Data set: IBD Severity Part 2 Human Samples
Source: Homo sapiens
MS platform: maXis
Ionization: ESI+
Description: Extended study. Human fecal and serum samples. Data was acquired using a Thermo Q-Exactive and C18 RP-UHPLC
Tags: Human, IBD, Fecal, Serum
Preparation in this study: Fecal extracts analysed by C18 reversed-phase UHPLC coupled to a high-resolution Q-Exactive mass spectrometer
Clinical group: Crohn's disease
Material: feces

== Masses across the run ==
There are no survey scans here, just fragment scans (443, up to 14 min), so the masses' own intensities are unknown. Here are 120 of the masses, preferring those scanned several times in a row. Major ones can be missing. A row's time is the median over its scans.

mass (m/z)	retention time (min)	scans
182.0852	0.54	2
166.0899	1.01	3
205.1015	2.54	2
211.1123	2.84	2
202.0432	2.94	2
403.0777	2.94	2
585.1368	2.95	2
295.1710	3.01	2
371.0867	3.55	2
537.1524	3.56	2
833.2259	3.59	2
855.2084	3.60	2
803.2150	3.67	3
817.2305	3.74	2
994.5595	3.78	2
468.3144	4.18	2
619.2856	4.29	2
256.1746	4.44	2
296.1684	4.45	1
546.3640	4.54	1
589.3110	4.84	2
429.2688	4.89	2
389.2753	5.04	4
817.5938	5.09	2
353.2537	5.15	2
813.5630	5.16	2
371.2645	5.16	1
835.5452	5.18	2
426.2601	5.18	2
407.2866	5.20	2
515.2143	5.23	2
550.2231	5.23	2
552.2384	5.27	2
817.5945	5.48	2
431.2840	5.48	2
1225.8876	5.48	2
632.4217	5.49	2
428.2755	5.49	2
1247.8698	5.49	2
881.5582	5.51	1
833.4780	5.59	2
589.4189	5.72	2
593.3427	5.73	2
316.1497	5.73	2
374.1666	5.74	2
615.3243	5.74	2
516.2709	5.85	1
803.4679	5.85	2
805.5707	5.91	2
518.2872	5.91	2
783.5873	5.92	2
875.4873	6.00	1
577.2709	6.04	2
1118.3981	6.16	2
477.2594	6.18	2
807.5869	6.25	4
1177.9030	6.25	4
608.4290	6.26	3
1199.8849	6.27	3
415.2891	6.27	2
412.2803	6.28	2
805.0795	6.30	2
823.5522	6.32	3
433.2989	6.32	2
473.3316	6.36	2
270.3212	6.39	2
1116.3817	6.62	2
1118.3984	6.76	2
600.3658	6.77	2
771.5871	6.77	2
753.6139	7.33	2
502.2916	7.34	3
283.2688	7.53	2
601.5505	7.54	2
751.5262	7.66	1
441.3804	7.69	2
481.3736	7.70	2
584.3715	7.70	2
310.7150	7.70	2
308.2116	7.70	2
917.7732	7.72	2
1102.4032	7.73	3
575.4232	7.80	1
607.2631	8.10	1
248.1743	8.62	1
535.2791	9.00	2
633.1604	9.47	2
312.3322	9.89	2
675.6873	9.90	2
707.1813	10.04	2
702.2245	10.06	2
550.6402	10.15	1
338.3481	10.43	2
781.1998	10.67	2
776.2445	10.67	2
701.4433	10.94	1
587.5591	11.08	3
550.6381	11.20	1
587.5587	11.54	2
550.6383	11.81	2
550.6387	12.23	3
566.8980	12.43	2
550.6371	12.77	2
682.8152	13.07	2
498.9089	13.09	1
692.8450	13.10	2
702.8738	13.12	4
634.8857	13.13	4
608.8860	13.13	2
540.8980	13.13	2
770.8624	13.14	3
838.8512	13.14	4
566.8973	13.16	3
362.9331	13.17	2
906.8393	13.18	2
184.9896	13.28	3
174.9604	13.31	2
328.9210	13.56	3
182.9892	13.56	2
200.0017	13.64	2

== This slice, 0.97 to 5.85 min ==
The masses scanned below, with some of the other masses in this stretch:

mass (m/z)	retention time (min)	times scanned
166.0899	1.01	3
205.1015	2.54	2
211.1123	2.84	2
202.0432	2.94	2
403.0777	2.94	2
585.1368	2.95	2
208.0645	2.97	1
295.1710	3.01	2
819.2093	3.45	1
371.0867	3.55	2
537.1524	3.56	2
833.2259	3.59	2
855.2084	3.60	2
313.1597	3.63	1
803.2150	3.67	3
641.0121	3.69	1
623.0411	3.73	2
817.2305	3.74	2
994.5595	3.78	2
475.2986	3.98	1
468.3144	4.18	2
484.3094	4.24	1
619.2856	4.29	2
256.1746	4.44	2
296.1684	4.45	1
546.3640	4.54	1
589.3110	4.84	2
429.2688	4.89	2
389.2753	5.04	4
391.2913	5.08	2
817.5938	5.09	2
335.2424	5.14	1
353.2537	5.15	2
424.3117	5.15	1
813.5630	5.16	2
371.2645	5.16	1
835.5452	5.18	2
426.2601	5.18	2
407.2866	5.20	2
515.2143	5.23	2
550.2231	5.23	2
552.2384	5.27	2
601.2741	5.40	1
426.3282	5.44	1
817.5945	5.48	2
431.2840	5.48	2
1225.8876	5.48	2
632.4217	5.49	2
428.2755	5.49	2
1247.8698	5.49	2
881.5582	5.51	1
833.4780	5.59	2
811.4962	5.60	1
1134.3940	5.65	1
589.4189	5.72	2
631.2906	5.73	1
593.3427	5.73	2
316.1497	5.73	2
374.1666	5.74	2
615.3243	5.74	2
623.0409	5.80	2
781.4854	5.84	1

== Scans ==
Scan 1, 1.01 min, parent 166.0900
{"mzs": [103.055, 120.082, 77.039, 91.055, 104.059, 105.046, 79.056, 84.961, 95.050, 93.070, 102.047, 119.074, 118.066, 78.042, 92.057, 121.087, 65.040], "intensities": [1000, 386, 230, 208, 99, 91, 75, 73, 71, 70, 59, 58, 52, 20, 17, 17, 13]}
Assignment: Tentatively Phenylalanine, NC(Cc1ccccc1)C(=O)O or a related isomer (C9H11NO2, [M+H]+). Confidence 0.54.
Peak assignments:
77.039 C6H5+ (loss of C3H7NO2)
91.055 C7H7+ (loss of C2H5NO2)
93.070 C7H9+ (loss of C2H3NO2)
95.050 C6H7O+ (loss of C3H5NO)
103.055 C8H7+ (loss of CH5NO2)
118.066 C8H8N+ (loss of CH4O2)
120.082 C8H10N+ (loss of CH2O2)
Possible structures for C9H11NO2 [M+H]+ (probability):
Phenylalanine, NC(Cc1ccccc1)C(=O)O, p=0.36
none of these, p=0.64

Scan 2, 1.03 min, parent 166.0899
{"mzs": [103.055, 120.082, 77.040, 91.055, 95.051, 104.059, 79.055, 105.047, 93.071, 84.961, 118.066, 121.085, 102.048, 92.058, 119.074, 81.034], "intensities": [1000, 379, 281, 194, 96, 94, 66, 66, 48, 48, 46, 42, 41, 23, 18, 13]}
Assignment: Tentatively Phenylalanine, NC(Cc1ccccc1)C(=O)O or a related isomer (C9H11NO2, [M+H]+). Confidence 0.54.
Peak assignments:
77.040 C6H5+ (loss of C3H7NO2)
79.055 C6H7+ (loss of C3H5NO2)
91.055 C7H7+ (loss of C2H5NO2)
93.071 C7H9+ (loss of C2H3NO2)
103.055 C8H7+ (loss of CH5NO2)
118.066 C8H8N+ (loss of CH4O2)
120.082 C8H10N+ (loss of CH2O2)
Possible structures for C9H11NO2 [M+H]+ (probability):
Phenylalanine, NC(Cc1ccccc1)C(=O)O, p=0.36
none of these, p=0.64

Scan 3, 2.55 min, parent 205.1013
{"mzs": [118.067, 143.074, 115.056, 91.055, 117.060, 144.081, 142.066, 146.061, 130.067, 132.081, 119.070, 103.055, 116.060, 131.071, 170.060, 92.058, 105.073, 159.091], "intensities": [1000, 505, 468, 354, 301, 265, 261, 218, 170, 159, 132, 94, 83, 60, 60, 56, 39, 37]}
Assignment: Likely formula C11H12N2O2 ([M+H]+, ion C11H13N2O2+). Much of the strong signal is not assigned to this ion.

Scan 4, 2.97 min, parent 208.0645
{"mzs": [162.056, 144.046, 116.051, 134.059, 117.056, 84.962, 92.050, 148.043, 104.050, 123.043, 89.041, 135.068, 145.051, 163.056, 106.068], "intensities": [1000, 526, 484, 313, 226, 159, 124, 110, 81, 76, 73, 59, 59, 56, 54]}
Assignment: Likely formula C7H13NO4S ([M+H]+, ion C7H14NO4S+). Confidence 0.82. Likely class: Carboxylic acids and derivatives.
Peak assignments:
89.041 C4H9S+ (loss of C3H5NO4)
92.050 C6H6N+
104.050 C7H6N+
106.068 C4H12NS+ (loss of C3H2O4)
116.051 C5H10NS+ (loss of C2H4O4)
123.043 C7H7O2+
144.046 C6H10NOS+ (loss of CH2O2 + H2O)
148.043 C5H10NO2S+ (loss of C2H4O2)
162.056 C6H12NO2S+ (loss of CH2O2)

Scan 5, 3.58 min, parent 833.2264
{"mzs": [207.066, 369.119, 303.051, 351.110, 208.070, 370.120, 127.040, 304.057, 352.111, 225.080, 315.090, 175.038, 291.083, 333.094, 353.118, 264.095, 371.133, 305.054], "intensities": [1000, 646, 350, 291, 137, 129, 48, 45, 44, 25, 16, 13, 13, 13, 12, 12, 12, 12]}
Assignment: Tentatively Quercetin 3-(6'''-sinapylglucosyl)(1->2)-galactoside, COc1cc(C=CC(=O)OCC2OC(OC3C(Oc4c(-c5ccc(O)c(O)c5)oc5cc(O)cc(O)c5c4=O)OC(CO)C(O)C3O)C(O)C(O)C2O)cc(OC)c1O or a related isomer (C38H40O21, [M+H]+). Confidence 0.53. Likely class: Flavonoids.
Peak assignments:
127.040 C6H7O3+
207.066 C11H11O4+
351.110 C10H23O13+
369.119 C17H21O9+
Possible structures for C38H40O21 [M+H]+ (probability):
Quercetin 3-(6'''-sinapylglucosyl)(1->2)-galactoside, COc1cc(C=CC(=O)OCC2OC(OC3C(Oc4c(-c5ccc(O)c(O)c5)oc5cc(O)cc(O)c5c4=O)OC(CO)C(O)C3O)C(O)C(O)C2O)cc(OC)c1O, p=0.22
COc1cc(C=CC(=O)OC2C(OC3C(Oc4c(-c5ccc(O)c(O)c5)oc5cc(O)cc(O)c5c4=O)OC(CO)C(O)C3O)OC(CO)C(O)C2O)cc(OC)c1O (in silico), p=0.04
COc1cc(C=CC(=O)OCC2OC(Oc3c(-c4ccc(O)c(O)c4)oc4cc(O)cc(O)c4c3=O)C(OC3OC(CO)C(O)C(O)C3O)C(O)C2O)cc(OC)c1O (in silico), p=0.04
none of these, p=0.70

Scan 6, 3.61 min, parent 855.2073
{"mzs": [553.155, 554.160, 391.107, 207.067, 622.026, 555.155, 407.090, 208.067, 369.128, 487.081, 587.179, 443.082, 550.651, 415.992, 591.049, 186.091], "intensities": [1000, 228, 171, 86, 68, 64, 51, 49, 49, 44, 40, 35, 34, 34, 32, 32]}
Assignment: Elutes with scan 5, and the two masses fit one molecule, C38H40O21, as [M+H]+ there and [M+Na]+ here. The ion is then C38H40NaO21+.

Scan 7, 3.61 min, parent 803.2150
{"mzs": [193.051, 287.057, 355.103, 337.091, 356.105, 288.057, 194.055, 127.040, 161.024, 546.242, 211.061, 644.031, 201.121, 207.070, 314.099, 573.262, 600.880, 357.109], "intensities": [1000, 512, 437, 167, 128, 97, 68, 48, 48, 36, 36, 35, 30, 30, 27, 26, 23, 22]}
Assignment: Likely formula C37H38O20 ([M+H]+, ion C37H39O20+).

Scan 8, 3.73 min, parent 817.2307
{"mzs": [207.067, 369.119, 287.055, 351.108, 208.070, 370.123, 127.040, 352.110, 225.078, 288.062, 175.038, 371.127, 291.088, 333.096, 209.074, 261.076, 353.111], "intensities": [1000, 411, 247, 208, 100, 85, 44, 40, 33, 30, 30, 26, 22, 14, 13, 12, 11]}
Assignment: Composition C38H41O20+; not identified further. A better scan would help confirm this.

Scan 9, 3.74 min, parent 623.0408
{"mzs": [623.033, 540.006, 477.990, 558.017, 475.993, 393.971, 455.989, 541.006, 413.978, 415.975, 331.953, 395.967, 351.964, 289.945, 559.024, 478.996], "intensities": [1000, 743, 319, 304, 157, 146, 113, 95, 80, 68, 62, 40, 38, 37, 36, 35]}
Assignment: Reads as inorganic or metal-containing ion. A better scan would help confirm this. Confidence 0.77.

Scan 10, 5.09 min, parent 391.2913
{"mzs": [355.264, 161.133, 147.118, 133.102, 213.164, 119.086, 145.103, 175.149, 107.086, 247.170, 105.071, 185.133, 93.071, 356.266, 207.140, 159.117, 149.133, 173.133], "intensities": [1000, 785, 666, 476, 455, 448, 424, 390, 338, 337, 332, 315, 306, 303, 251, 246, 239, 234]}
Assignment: Likely formula C24H38O4 ([M+H]+, ion C24H39O4+). Confidence 0.79. Likely class: Steroids and steroid derivatives.
Peak assignments:
93.071 C7H9+
107.086 C8H11+
119.086 C9H11+
133.102 C10H13+
149.133 C11H17+
159.117 C12H15+
161.133 C12H17+
173.133 C13H17+
175.149 C13H19+
185.133 C14H17+
213.164 C16H21+ (loss of C8H18O4)
247.170 C16H23O2+ (loss of C8H16O2)
355.264 C24H35O2+ (loss of 2 H2O)
Possible structures (probability):
CC(CCC(=O)O)C1CCC2C3CC(=O)C4CC(O)CCC4(C)C3CCC12C as [M+H]+, p=0.16
3beta,7beta-Dihydroxychol-5-en-24-oic Acid, CC(CCC(=O)O)C1CCC2C3C(O)C=C4CC(O)CCC4(C)C3CCC12C as [M+H]+, p=0.06
Muricholic acid, CC(CCC(=O)O)C1CCC2C3C(O)C(O)C4CC(O)CCC4(C)C3CCC12C as [M+H-H2O]+, p=0.04
12alpha-hydroxy-3-oxo-5beta-cholan-24-oate, CC(CCC(=O)O)C1CCC2C3CCC4CC(=O)CCC4(C)C3CC(O)C12C as [M+H]+, p=0.04
none of these, p=0.70

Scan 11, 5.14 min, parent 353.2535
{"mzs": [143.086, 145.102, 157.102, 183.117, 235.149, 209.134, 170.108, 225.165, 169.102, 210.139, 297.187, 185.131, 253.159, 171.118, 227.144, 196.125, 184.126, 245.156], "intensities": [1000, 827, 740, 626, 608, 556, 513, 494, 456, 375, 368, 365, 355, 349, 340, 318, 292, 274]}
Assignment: Best ion formula, uncertain: C24H33O2+. Confidence 0.79.
Peak assignments:
143.086 C11H11+
157.102 C12H13+ (loss of C12H20O2)
169.102 C13H13+ (loss of C11H20O2)
183.117 C14H15+ (loss of C10H18O2)
185.131 C14H17+ (loss of C10H16O2)
225.165 C17H21+ (loss of C7H12O2)
227.144 C16H19O+ (loss of C8H14O)
235.149 C18H19+ (loss of C6H14O2)
253.159 C18H21O+ (loss of C6H12O)

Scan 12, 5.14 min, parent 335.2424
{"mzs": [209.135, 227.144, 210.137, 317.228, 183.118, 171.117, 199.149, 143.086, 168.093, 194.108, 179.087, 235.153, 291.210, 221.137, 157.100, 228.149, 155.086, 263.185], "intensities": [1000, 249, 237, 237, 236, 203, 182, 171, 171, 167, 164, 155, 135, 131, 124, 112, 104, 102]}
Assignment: Composition C24H31O+; not identified further. Confidence 0.90.
Peak assignments:
143.086 C11H11+ (loss of C13H20O)
155.086 C12H11+ (loss of C12H20O)
157.100 C12H13+ (loss of C12H18O)
171.117 C13H15+ (loss of C11H16O)
183.118 C14H15+ (loss of C10H16O)
199.149 C15H19+ (loss of C9H12O)
227.144 C16H19O+ (loss of C8H12)
291.210 C22H27+ (loss of C2H4O)
317.228 C24H29+ (loss of H2O)

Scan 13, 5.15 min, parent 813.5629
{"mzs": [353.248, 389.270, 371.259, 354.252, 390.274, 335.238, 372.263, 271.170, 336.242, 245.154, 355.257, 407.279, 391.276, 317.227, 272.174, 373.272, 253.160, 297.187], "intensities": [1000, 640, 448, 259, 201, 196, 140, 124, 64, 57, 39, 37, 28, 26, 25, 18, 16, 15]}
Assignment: Composition C48H77O10+; not identified further. A better scan would help confirm this. Confidence 0.97.
Peak assignments:
245.154 C16H21O2+
271.170 C18H23O2+
371.259 C24H35O3+
389.270 C24H37O4+

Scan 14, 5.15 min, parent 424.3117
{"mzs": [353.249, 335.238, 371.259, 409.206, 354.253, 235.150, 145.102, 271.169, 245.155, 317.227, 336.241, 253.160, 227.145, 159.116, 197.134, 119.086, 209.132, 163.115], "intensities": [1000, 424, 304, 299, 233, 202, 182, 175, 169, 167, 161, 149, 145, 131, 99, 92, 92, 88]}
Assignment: Tentatively 7-Ketodeoxycholic acid, CC(CCC(=O)O)C1CCC2C3C(=O)CC4CC(O)CCC4(C)C3CC(O)C12C (C24H38O5, [M+NH4]+). Confidence 0.63. Likely class: Steroids and steroid derivatives.
Peak assignments:
119.086 C9H11+
159.116 C12H15+
209.132 C16H17+
317.227 C17H33O5+ (loss of C7H9N)
335.238 C24H31O+
353.249 C24H33O2+
371.259 C24H35O3+ (loss of 2 H2O + NH3)
Possible structures for C24H38O5 [M+NH4]+ (probability):
7-Ketodeoxycholic acid, CC(CCC(=O)O)C1CCC2C3C(=O)CC4CC(O)CCC4(C)C3CC(O)C12C, p=0.63
none of these, p=0.37

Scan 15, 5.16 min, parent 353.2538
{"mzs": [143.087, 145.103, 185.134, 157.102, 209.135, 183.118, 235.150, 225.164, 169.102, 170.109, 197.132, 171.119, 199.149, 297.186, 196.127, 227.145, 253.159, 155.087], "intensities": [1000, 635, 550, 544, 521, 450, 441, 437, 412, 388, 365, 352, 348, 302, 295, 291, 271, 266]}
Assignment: Best ion formula, uncertain: C24H33O2+. Confidence 0.79.
Peak assignments:
157.102 C12H13+ (loss of C12H20O2)
169.102 C13H13+ (loss of C11H20O2)
183.118 C14H15+ (loss of C10H18O2)
197.132 C15H17+ (loss of C9H16O2)
199.149 C15H19+ (loss of C9H14O2)
225.164 C17H21+ (loss of C7H12O2)
253.159 C18H21O+ (loss of C6H12O)
297.186 C20H25O2+ (loss of C4H8)

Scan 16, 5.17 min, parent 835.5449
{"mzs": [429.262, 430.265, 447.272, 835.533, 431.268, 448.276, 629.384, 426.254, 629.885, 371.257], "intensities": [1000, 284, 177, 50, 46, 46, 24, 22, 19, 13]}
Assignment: Elutes with scan 14, and the two masses fit one molecule, C24H38O5, as [M+NH4]+ there and [2M+Na]+ here. The ion is then C48H76NaO10+.

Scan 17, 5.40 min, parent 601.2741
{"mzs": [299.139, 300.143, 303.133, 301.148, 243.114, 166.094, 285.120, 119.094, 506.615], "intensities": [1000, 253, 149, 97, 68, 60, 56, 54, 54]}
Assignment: Likely formula C33H36N4O7 ([M+H]+, ion C33H37N4O7+). Confidence 0.94. Likely class: Tetrapyrroles and derivatives.

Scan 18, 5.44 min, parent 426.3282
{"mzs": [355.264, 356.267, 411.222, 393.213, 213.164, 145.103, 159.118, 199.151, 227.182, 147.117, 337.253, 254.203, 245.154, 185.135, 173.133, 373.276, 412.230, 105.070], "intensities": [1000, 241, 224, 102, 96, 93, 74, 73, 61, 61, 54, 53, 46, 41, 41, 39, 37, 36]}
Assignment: cholic acid, CC(CCC(=O)O)C1CCC2C3C(O)CC4CC(O)CCC4(C)C3CC(O)C12C or a close isomer (C24H40O5, [M+NH4]+). Confidence 0.99. Likely class: Steroids and steroid derivatives.
Peak assignments:
147.117 C11H15+
159.118 C12H15+
173.133 C13H17+
213.164 C16H21+
337.253 C24H33O+
355.264 C24H35O2+
Possible structures for C24H40O5 [M+NH4]+ (probability):
cholic acid, CC(CCC(=O)O)C1CCC2C3C(O)CC4CC(O)CCC4(C)C3CC(O)C12C, p=0.28
CC(CCC(=O)O)C1C(O)CC2C3C(O)CC4CCCCC4(C)C3CC(O)C21C, p=0.07
CC(CCC(=O)O)C1CC(O)C2C3CCC4CC(O)CCC4(C)C3C(O)CC12C, p=0.07
1,3,12-Trihydroxycholan-24-oic acid, CC(CCC(=O)O)C1CCC2C3CCC4CC(O)CC(O)C4(C)C3CC(O)C12C, p=0.06
avicholic acid, CC(CCC(=O)O)C1C(O)CC2C3C(O)CC4CC(O)CCC4(C)C3CCC21C, p=0.06
none of these, p=0.46

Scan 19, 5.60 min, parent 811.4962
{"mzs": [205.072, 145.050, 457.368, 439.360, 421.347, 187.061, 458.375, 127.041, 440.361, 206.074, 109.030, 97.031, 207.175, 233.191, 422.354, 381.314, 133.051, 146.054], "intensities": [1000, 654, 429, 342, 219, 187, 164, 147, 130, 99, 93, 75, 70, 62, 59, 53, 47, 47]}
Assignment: Likely formula C43H70O14 ([M+H]+, ion C43H71O14+). Confidence 0.90. Likely class: Prenol lipids.
Peak assignments:
145.050 C6H9O4+
207.175 C14H23O+
233.191 C16H25O+
381.314 C27H41O+
439.360 C30H47O2+
457.368 C30H49O3+

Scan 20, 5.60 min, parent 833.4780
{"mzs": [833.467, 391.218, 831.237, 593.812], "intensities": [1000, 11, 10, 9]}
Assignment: Elutes with scan 19, and the two masses fit one molecule, C43H70O14, as [M+H]+ there and [M+Na]+ here. The ion is then C43H70NaO14+.

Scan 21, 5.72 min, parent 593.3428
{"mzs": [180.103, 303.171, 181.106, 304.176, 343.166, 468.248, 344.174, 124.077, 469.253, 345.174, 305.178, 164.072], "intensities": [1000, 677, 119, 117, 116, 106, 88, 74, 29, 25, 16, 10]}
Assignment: Best ion formula, uncertain: C33H45N4O6+. A better scan would help confirm this. Confidence 0.74.
Peak assignments:
124.077 C7H10NO+
180.103 C10H14NO2+
344.174 C22H22N3O+
Possible structures for C33H44N4O6 [M+H]+ (probability):
Urobilinogen, CCC1=C(C)C(Cc2[nH]c(Cc3[nH]c(CC4NC(=O)C(C)=C4CC)c(C)c3CCC(=O)O)c(CCC(=O)O)c2C)NC1=O, p=0.39
CCC1=C(C)C(Cc2[nH]c(Cc3[nH]c(CC4NC(=O)C(CC)=C4C)c(C)c3CCC(=O)O)c(CCC(=O)O)c2C)NC1=O, p=0.04
none of these, p=0.57

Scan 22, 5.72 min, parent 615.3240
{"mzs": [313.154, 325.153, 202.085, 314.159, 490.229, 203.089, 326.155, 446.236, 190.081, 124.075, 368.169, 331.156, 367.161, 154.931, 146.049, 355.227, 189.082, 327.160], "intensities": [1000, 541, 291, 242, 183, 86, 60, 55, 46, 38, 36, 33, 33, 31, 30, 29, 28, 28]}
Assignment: [M+Na]+ of C33H44N4O6, probably Urobilinogen, CCC1=C(C)C(Cc2[nH]c(Cc3[nH]c(CC4NC(=O)C(C)=C4CC)c(C)c3CCC(=O)O)c(CCC(=O)O)c2C)NC1=O. Confidence 0.70. Likely class: Tetrapyrroles and derivatives.
Peak assignments:
202.085 C12H12NO2+
Possible structures for C33H44N4O6 [M+Na]+ (probability):
Urobilinogen, CCC1=C(C)C(Cc2[nH]c(Cc3[nH]c(CC4NC(=O)C(C)=C4CC)c(C)c3CCC(=O)O)c(CCC(=O)O)c2C)NC1=O, p=0.70
CCC1=C(C)C(Cc2[nH]c(Cc3[nH]c(CC4NC(=O)C(CC)=C4C)c(C)c3CCC(=O)O)c(CCC(=O)O)c2C)NC1=O, p=0.08
none of these, p=0.22

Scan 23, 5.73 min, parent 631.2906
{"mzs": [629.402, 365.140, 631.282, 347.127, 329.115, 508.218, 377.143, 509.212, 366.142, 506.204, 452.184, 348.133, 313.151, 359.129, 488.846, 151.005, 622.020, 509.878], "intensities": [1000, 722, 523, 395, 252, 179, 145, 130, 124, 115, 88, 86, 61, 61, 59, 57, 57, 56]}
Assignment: Best ion formula, uncertain: C33H44KN4O6+. Another ion of the same compound would help confirm this. Confidence 0.60.

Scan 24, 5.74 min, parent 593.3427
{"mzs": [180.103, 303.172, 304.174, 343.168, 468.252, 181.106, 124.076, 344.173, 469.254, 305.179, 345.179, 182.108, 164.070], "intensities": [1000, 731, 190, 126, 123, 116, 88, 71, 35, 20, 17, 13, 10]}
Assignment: Appears at about the same time as scan 22, and together they fit one molecule, C33H44N4O6, as [M+Na]+ there and [M+H]+ here. The ion is then C33H45N4O6+.

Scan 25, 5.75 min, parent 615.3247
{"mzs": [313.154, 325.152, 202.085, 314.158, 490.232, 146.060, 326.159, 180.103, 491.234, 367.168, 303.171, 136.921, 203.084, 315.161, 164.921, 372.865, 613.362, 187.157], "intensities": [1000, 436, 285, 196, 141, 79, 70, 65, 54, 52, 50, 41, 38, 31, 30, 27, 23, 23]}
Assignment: Tentatively Urobilinogen, CCC1=C(C)C(Cc2[nH]c(Cc3[nH]c(CC4NC(=O)C(C)=C4CC)c(C)c3CCC(=O)O)c(CCC(=O)O)c2C)NC1=O (C33H44N4O6, [M+Na]+). Confidence 0.69. Likely class: Tetrapyrroles and derivatives. A better scan would help confirm this.
Peak assignments:
146.060 C9H8NO+
202.085 C12H12NO2+
Possible structures for C33H44N4O6 [M+Na]+ (probability):
Urobilinogen, CCC1=C(C)C(Cc2[nH]c(Cc3[nH]c(CC4NC(=O)C(C)=C4CC)c(C)c3CCC(=O)O)c(CCC(=O)O)c2C)NC1=O, p=0.69
CCC1=C(C)C(Cc2[nH]c(Cc3[nH]c(CC4NC(=O)C(CC)=C4C)c(C)c3CCC(=O)O)c(CCC(=O)O)c2C)NC1=O, p=0.07
none of these, p=0.24

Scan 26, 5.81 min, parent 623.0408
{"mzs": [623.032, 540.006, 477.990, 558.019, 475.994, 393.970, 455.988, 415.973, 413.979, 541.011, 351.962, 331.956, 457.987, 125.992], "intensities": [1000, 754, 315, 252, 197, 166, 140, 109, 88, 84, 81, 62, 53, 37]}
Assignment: Reads as inorganic or metal-containing ion. A better scan would help confirm this. Confidence 0.77.

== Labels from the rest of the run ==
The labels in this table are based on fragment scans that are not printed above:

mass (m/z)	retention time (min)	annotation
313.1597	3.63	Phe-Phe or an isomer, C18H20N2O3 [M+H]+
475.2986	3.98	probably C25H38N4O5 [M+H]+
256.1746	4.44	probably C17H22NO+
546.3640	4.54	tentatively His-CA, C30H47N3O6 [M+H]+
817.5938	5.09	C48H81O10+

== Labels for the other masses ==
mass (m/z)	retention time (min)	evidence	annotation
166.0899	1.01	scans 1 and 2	tentatively Phenylalanine or an isomer, C9H11NO2 [M+H]+
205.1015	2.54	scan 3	probably C11H12N2O2 [M+H]+ (the spectrum may be mixed)
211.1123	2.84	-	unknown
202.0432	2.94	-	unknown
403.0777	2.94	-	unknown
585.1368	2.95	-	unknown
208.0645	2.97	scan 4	probably C7H13NO4S [M+H]+
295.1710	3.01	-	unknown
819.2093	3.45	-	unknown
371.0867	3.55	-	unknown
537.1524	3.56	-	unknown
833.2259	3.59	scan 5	tentatively Quercetin 3-(6'''-sinapylglucosyl)(1->2)-galactoside or an isomer, C38H40O21 [M+H]+
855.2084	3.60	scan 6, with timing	probably [M+Na]+ of the molecule that gives 833.2259 (C38H40O21)
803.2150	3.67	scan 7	probably C37H38O20 [M+H]+
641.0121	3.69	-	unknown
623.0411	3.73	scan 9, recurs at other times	probably an inorganic or metal-containing ion (perhaps background, or a peak's tail)
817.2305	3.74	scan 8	probably C38H41O20+
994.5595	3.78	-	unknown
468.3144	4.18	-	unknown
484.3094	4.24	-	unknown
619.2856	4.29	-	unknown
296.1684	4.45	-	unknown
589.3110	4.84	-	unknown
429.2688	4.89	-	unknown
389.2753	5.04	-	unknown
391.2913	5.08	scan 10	probably C24H38O4 [M+H]+
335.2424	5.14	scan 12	C24H31O+
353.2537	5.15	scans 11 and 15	tentatively C24H33O2+
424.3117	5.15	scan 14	tentatively 7-Ketodeoxycholic acid, C24H38O5 [M+NH4]+
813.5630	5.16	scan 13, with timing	probably [2M+H]+ of the molecule that gives 424.3117 (tentatively 7-Ketodeoxycholic acid)
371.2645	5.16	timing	probably [M+H-2H2O]+ of the molecule that gives 424.3117 (tentatively 7-Ketodeoxycholic acid)
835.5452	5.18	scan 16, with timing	probably [2M+Na]+ of the molecule that gives 424.3117 (tentatively 7-Ketodeoxycholic acid)
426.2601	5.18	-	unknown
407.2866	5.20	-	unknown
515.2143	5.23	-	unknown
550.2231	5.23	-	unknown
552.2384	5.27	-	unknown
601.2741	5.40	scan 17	probably C33H36N4O7 [M+H]+
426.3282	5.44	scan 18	cholic acid or an isomer, C24H40O5 [M+NH4]+
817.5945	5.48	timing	probably [2M+H]+ of the molecule that gives 426.3282 (cholic acid or an isomer)
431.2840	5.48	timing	probably [M+Na]+ of the molecule that gives 426.3282 (cholic acid or an isomer)
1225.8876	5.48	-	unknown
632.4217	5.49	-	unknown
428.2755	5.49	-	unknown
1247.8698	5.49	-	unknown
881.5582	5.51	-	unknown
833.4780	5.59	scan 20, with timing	probably [M+Na]+ of the molecule that gives 811.4962 (C43H70O14)
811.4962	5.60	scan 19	probably C43H70O14 [M+H]+
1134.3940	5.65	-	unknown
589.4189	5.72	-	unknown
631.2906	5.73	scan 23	tentatively C33H44KN4O6+
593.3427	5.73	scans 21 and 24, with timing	probably [M+H]+ of the molecule that gives 615.3243 (likely Urobilinogen)
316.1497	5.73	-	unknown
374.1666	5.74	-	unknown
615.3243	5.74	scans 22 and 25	likely Urobilinogen, C33H44N4O6 [M+Na]+
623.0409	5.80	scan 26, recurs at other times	probably an inorganic or metal-containing ion (perhaps background, or a peak's tail)
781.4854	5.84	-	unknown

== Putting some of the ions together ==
- At 3.59 min, 2 masses probably come from one molecule, tentatively Quercetin 3-(6'''-sinapylglucosyl)(1->2)-galactoside or an isomer (C38H40O21): 833.2259 [M+H]+ and 855.2084 [M+Na]+.
- At 5.15 min, 4 masses probably come from one molecule, tentatively 7-Ketodeoxycholic acid (C24H38O5): 424.3117 [M+NH4]+, 371.2645 [M+H-2H2O]+, 813.5630 [2M+H]+ and 835.5452 [2M+Na]+.
- At 5.44 min, 3 masses probably come from one molecule, cholic acid or an isomer (C24H40O5): 426.3282 [M+NH4]+, 431.2840 [M+Na]+ and 817.5945 [2M+H]+.
- At 5.60 min, 2 masses probably come from one molecule, C43H70O14: 811.4962 [M+H]+ and 833.4780 [M+Na]+.
- At 5.74 min, 2 masses probably come from one molecule, likely Urobilinogen (C33H44N4O6): 615.3243 [M+Na]+ and 593.3427 [M+H]+.